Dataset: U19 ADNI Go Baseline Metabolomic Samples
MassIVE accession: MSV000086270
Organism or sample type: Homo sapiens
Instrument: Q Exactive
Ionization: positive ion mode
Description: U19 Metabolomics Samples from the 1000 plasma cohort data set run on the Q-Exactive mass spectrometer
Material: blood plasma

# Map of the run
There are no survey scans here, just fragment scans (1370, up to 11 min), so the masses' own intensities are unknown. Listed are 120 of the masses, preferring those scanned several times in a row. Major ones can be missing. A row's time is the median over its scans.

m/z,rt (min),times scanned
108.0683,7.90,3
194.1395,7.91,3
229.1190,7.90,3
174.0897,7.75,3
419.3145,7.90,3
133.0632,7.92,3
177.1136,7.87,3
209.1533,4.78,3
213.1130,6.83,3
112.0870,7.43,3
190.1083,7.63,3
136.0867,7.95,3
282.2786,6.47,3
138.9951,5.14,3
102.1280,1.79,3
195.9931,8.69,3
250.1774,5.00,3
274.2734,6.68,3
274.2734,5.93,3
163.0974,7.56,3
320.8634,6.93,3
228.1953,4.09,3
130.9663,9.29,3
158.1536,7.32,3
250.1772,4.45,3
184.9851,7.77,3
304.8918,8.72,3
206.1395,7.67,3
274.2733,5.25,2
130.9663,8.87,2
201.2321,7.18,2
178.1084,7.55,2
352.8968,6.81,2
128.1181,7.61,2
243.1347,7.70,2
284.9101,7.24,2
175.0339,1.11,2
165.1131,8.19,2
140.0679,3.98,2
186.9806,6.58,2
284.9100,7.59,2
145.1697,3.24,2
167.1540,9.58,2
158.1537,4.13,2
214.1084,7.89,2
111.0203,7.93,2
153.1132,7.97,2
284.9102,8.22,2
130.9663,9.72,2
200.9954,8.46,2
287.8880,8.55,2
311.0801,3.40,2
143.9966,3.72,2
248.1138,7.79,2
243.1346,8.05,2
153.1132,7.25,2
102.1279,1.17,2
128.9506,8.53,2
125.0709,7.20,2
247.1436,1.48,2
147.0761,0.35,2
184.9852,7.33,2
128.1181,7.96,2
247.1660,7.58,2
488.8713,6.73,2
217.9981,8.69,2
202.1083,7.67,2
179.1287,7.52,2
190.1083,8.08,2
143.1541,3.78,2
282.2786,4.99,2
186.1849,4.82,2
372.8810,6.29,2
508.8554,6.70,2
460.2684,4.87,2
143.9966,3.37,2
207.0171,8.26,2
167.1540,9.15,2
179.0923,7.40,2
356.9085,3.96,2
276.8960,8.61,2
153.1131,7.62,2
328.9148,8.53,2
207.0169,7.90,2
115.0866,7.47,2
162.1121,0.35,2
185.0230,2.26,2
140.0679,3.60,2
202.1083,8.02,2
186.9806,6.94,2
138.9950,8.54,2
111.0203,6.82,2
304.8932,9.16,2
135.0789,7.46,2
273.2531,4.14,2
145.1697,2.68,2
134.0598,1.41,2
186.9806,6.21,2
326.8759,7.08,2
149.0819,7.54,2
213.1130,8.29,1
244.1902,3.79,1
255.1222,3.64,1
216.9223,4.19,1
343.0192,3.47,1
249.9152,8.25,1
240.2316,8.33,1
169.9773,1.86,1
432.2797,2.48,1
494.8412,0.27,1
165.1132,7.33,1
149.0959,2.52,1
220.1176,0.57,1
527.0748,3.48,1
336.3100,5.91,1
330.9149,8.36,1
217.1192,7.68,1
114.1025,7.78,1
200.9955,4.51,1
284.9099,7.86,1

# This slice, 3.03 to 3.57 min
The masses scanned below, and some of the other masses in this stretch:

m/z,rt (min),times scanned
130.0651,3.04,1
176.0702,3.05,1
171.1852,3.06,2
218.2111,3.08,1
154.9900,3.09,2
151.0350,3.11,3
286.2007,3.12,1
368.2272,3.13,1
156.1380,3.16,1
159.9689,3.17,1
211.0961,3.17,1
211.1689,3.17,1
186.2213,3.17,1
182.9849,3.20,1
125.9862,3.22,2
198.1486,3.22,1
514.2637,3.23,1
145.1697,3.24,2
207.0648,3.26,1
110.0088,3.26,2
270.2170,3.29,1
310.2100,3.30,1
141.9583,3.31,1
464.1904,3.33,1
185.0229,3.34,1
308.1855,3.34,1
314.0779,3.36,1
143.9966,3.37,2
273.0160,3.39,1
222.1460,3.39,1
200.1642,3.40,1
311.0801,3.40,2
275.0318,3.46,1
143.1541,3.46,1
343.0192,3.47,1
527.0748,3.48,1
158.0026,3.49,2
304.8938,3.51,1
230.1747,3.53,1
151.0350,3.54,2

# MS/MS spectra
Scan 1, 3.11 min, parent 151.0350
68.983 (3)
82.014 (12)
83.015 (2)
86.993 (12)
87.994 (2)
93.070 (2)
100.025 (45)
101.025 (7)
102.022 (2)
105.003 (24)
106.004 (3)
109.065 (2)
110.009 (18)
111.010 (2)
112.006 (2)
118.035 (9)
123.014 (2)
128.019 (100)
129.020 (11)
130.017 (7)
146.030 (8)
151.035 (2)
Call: Likely magnesium adduct ion: MgC5H7N2O2+.

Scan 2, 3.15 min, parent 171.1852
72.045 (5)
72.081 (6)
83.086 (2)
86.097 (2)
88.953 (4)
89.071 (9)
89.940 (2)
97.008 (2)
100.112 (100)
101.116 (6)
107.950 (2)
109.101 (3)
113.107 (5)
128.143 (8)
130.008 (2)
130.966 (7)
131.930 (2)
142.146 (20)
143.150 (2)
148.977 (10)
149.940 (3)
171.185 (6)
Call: Likely formula C10H22N2 ([M+H]+, ion C10H23N2+).
Possible structures for C10H22N2 [M+H]+ (probability): N,N,N',N'-tetraethylethene-1,2-diamine, CCN(C=CN(CC)CC)CC 17%; something else 83%

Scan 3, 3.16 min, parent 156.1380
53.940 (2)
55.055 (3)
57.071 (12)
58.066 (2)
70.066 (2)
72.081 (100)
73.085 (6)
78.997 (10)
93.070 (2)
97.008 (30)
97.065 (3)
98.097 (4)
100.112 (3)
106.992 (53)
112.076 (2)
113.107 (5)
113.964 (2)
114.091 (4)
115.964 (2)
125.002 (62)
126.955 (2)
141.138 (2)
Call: Likely formula C9H17NO ([M+H]+, ion C9H18NO+). Some main peaks are unassigned, so the spectrum may be mixed.

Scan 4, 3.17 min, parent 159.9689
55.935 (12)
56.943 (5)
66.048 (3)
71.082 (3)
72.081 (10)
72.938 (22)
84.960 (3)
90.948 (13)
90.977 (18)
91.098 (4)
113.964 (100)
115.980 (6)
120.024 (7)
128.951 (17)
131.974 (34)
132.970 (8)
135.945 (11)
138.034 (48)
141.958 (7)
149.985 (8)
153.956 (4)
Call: Likely inorganic or metal-containing ion.

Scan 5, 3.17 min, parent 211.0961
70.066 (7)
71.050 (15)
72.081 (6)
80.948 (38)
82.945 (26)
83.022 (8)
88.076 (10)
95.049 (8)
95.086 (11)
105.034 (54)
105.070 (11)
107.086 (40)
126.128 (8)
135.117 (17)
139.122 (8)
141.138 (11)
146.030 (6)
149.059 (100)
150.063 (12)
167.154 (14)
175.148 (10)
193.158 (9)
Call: Likely 2-(2-Hydroxyethoxy)ethyl benzoate, O=C(OCCOCCO)c1ccccc1 (C11H14O4, [M+H]+). Likely class: Benzene and substituted derivatives.
Possible structures for C11H14O4 [M+H]+ (probability): 2-(2-Hydroxyethoxy)ethyl benzoate, O=C(OCCOCCO)c1ccccc1 75%; something else 25%

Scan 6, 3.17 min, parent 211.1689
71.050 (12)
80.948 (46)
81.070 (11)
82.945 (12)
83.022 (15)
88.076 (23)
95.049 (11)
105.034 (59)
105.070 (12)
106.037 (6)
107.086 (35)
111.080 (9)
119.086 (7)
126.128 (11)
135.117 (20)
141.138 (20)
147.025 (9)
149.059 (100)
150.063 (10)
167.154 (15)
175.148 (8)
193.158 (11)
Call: Likely formula C13H22O2 ([M+H]+, ion C13H23O2+). Some main peaks are unassigned, so the spectrum may be mixed.

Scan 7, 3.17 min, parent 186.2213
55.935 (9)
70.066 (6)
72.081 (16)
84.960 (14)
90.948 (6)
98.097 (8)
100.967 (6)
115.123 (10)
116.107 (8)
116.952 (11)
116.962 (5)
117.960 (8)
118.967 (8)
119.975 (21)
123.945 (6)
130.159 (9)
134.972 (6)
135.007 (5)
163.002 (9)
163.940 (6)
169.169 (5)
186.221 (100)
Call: Fragment formulas: 130.159 C8H20N+, 72.081 C4H10N+. Tentative composition C12H28N+.

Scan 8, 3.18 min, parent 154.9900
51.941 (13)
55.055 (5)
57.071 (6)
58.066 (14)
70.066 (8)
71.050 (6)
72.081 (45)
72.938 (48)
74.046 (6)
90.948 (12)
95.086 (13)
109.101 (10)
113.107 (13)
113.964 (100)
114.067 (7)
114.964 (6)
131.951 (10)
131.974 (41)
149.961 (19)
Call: Likely iron adduct ion: FeC4H7N2O+.

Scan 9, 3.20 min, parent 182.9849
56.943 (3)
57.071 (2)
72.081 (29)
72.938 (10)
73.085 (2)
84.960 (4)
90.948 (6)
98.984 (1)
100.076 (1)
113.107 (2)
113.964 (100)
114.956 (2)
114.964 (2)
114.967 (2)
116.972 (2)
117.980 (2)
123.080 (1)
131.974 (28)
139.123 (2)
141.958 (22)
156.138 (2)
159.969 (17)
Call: Likely iron adduct ion: FeC5H7N2O2+.

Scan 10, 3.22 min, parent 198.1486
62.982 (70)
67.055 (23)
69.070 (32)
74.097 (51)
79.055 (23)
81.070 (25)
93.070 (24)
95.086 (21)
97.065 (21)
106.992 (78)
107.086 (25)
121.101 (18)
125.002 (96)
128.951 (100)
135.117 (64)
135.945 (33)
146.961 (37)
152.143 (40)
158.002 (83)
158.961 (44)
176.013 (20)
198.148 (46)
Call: Tentative composition C11H20NO2+. A better scan would help confirm this. Some main peaks are unassigned, so the spectrum may be mixed.

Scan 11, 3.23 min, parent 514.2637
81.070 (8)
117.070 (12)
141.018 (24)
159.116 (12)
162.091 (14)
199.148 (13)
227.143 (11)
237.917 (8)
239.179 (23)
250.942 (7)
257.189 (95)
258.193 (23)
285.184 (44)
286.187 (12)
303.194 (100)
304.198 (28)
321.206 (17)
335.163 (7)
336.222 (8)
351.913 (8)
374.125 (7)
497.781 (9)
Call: Likely formula C25H36O10 ([M+NH4]+, ion C25H40NO10+). A better scan would help confirm this.
Possible structures for C25H36O10 [M+NH4]+ (probability): Atractyligenin 2-glucuronide, C=C1C2CCC3C4(C)CC(OC5OC(C(=O)O)C(O)C(O)C5O)CC(C(=O)O)C4CCC3(C2)C1O 21%; something else 79%

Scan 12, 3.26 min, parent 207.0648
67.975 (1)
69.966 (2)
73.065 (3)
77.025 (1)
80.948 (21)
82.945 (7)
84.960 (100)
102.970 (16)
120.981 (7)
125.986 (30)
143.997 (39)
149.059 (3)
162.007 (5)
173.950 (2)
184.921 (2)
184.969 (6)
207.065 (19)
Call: Likely calcium adduct ion: CaC5H15N2O4+.

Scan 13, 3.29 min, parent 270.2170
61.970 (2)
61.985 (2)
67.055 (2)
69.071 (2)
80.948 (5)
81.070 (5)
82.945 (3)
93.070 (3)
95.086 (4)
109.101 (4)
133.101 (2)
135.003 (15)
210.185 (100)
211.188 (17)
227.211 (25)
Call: Likely formula C14H27N3O2 ([M+H]+, ion C14H28N3O2+).

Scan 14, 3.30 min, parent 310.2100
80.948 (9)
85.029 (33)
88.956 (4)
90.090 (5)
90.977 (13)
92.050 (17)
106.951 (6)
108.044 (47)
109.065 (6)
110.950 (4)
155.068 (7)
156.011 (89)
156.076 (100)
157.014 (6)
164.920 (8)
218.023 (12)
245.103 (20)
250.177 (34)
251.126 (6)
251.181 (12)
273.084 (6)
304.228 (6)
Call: Fragments with one fitting formula: 109.065 C7H9O+, 108.044 C6H6NO+, 92.050 C6H6N+, 85.029 C4H5O2+.

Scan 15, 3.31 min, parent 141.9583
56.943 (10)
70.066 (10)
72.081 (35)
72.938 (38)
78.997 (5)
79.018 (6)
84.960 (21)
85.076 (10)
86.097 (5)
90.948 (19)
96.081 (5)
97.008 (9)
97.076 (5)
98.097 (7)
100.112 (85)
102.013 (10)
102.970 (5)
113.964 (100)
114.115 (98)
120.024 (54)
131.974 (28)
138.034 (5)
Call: Likely iron adduct ion: FeC3H4NO2+.

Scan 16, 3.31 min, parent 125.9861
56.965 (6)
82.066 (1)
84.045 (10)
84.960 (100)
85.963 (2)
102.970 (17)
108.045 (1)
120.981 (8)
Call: Likely calcium adduct ion: CaC3H4NO2+.

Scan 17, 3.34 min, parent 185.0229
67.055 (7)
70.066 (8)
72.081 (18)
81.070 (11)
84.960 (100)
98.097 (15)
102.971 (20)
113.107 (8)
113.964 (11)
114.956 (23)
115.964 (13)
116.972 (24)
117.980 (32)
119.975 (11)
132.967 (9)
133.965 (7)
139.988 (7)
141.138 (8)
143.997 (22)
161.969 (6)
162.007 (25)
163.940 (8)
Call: Likely inorganic or metal-containing ion.

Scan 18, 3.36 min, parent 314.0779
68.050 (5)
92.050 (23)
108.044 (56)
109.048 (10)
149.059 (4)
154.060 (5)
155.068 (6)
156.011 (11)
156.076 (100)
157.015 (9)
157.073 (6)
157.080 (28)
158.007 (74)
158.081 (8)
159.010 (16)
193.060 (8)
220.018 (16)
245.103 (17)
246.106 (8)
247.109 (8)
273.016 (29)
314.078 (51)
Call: Fragments with one fitting formula: 156.076 C6H10N3O2+, 108.044 C6H6NO+, 92.050 C6H6N+.

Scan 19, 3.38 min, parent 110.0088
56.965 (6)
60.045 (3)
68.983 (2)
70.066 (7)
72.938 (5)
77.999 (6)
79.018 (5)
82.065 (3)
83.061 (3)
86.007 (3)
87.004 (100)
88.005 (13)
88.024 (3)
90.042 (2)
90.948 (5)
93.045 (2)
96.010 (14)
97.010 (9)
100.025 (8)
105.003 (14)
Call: Likely magnesium adduct ion: MgC3H4NO2+.

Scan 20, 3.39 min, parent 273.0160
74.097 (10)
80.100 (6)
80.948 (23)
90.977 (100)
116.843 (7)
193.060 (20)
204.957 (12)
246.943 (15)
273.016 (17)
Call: Likely inorganic or metal-containing ion.

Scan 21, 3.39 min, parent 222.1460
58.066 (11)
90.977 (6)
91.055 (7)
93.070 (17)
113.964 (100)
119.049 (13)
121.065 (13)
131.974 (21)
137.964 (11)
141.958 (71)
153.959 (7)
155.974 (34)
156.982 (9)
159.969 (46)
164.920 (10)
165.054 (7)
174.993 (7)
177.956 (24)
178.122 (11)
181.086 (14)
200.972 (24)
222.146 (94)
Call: The ion is C11H21NNaO2+. This ion alone may not settle the call. Some main peaks are unassigned, so the spectrum may be mixed.

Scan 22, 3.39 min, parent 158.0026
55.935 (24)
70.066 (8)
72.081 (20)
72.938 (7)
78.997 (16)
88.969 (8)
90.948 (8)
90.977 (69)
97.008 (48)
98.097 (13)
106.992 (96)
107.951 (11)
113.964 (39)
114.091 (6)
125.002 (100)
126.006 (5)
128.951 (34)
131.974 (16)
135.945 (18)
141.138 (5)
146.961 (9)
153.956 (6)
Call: No annotation.

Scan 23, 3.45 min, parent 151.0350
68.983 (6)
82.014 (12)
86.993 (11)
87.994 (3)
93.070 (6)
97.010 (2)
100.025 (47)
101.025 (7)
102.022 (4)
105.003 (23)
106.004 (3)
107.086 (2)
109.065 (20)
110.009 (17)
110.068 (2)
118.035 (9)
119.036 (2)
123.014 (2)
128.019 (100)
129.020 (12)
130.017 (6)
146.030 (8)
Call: Likely magnesium adduct ion: MgC5H7N2O2+.

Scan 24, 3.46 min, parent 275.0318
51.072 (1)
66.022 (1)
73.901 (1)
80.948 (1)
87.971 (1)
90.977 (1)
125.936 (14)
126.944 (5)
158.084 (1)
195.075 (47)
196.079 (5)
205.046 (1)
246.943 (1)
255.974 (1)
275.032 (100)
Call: Likely inorganic or metal-containing ion. A better scan would help confirm this.

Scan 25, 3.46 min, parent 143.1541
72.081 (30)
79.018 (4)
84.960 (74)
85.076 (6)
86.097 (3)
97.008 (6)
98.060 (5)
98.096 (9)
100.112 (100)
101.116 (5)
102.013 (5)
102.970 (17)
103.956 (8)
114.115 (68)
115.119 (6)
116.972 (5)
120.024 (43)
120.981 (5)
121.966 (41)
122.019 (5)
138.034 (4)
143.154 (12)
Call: Assigned ions: 100.112 C6H14N+, 72.081 C4H10N+. Likely formula C8H18N2 ([M+H]+, ion C8H19N2+).

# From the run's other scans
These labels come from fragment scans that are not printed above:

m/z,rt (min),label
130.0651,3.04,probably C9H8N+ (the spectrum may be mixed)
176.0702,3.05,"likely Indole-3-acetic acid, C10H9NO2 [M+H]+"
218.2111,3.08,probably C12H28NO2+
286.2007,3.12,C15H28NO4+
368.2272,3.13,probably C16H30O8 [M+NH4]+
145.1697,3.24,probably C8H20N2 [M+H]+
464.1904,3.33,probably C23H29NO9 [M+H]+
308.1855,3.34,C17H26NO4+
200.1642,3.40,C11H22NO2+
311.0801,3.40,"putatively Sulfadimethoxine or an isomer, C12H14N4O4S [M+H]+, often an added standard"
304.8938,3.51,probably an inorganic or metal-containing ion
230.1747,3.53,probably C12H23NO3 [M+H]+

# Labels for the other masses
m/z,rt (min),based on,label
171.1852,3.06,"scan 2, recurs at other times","probably C10H22N2 [M+H]+ (perhaps background, or a peak's tail)"
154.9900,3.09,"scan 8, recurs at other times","probably an iron adduct ion (perhaps background, or a peak's tail)"
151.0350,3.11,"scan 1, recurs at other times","probably a magnesium adduct ion (perhaps background, or a peak's tail)"
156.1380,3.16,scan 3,probably C9H17NO [M+H]+ (the spectrum may be mixed)
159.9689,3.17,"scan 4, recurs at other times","probably an inorganic or metal-containing ion (perhaps background, or a peak's tail)"
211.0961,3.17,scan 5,"likely 2-(2-Hydroxyethoxy)ethyl benzoate, C11H14O4 [M+H]+, usually a lab contaminant"
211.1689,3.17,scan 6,probably C13H22O2 [M+H]+ (the spectrum may be mixed)
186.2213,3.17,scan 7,tentatively C12H28N+
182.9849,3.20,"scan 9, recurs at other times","probably an iron adduct ion (perhaps background, or a peak's tail)"
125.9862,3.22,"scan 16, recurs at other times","probably a calcium adduct ion (perhaps background, or a peak's tail)"
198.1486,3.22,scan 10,tentatively C11H20NO2+ (the spectrum may be mixed)
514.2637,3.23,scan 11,probably C25H36O10 [M+NH4]+
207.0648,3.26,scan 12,probably a calcium adduct ion
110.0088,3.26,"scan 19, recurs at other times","probably a magnesium adduct ion (perhaps background, or a peak's tail)"
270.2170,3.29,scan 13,probably C14H27N3O2 [M+H]+
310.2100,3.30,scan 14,no label
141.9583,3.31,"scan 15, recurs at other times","probably an iron adduct ion (perhaps background, or a peak's tail)"
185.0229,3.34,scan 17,probably an inorganic or metal-containing ion
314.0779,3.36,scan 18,no label
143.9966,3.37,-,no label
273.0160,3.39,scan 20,probably an inorganic or metal-containing ion
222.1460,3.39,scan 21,probably C11H21NNaO2+ (the spectrum may be mixed)
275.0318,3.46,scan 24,probably an inorganic or metal-containing ion
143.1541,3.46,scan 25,probably C8H18N2 [M+H]+
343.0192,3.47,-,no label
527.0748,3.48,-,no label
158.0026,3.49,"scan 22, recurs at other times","no label (perhaps background, or a peak's tail)"
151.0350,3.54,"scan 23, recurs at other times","probably a magnesium adduct ion (perhaps background, or a peak's tail)"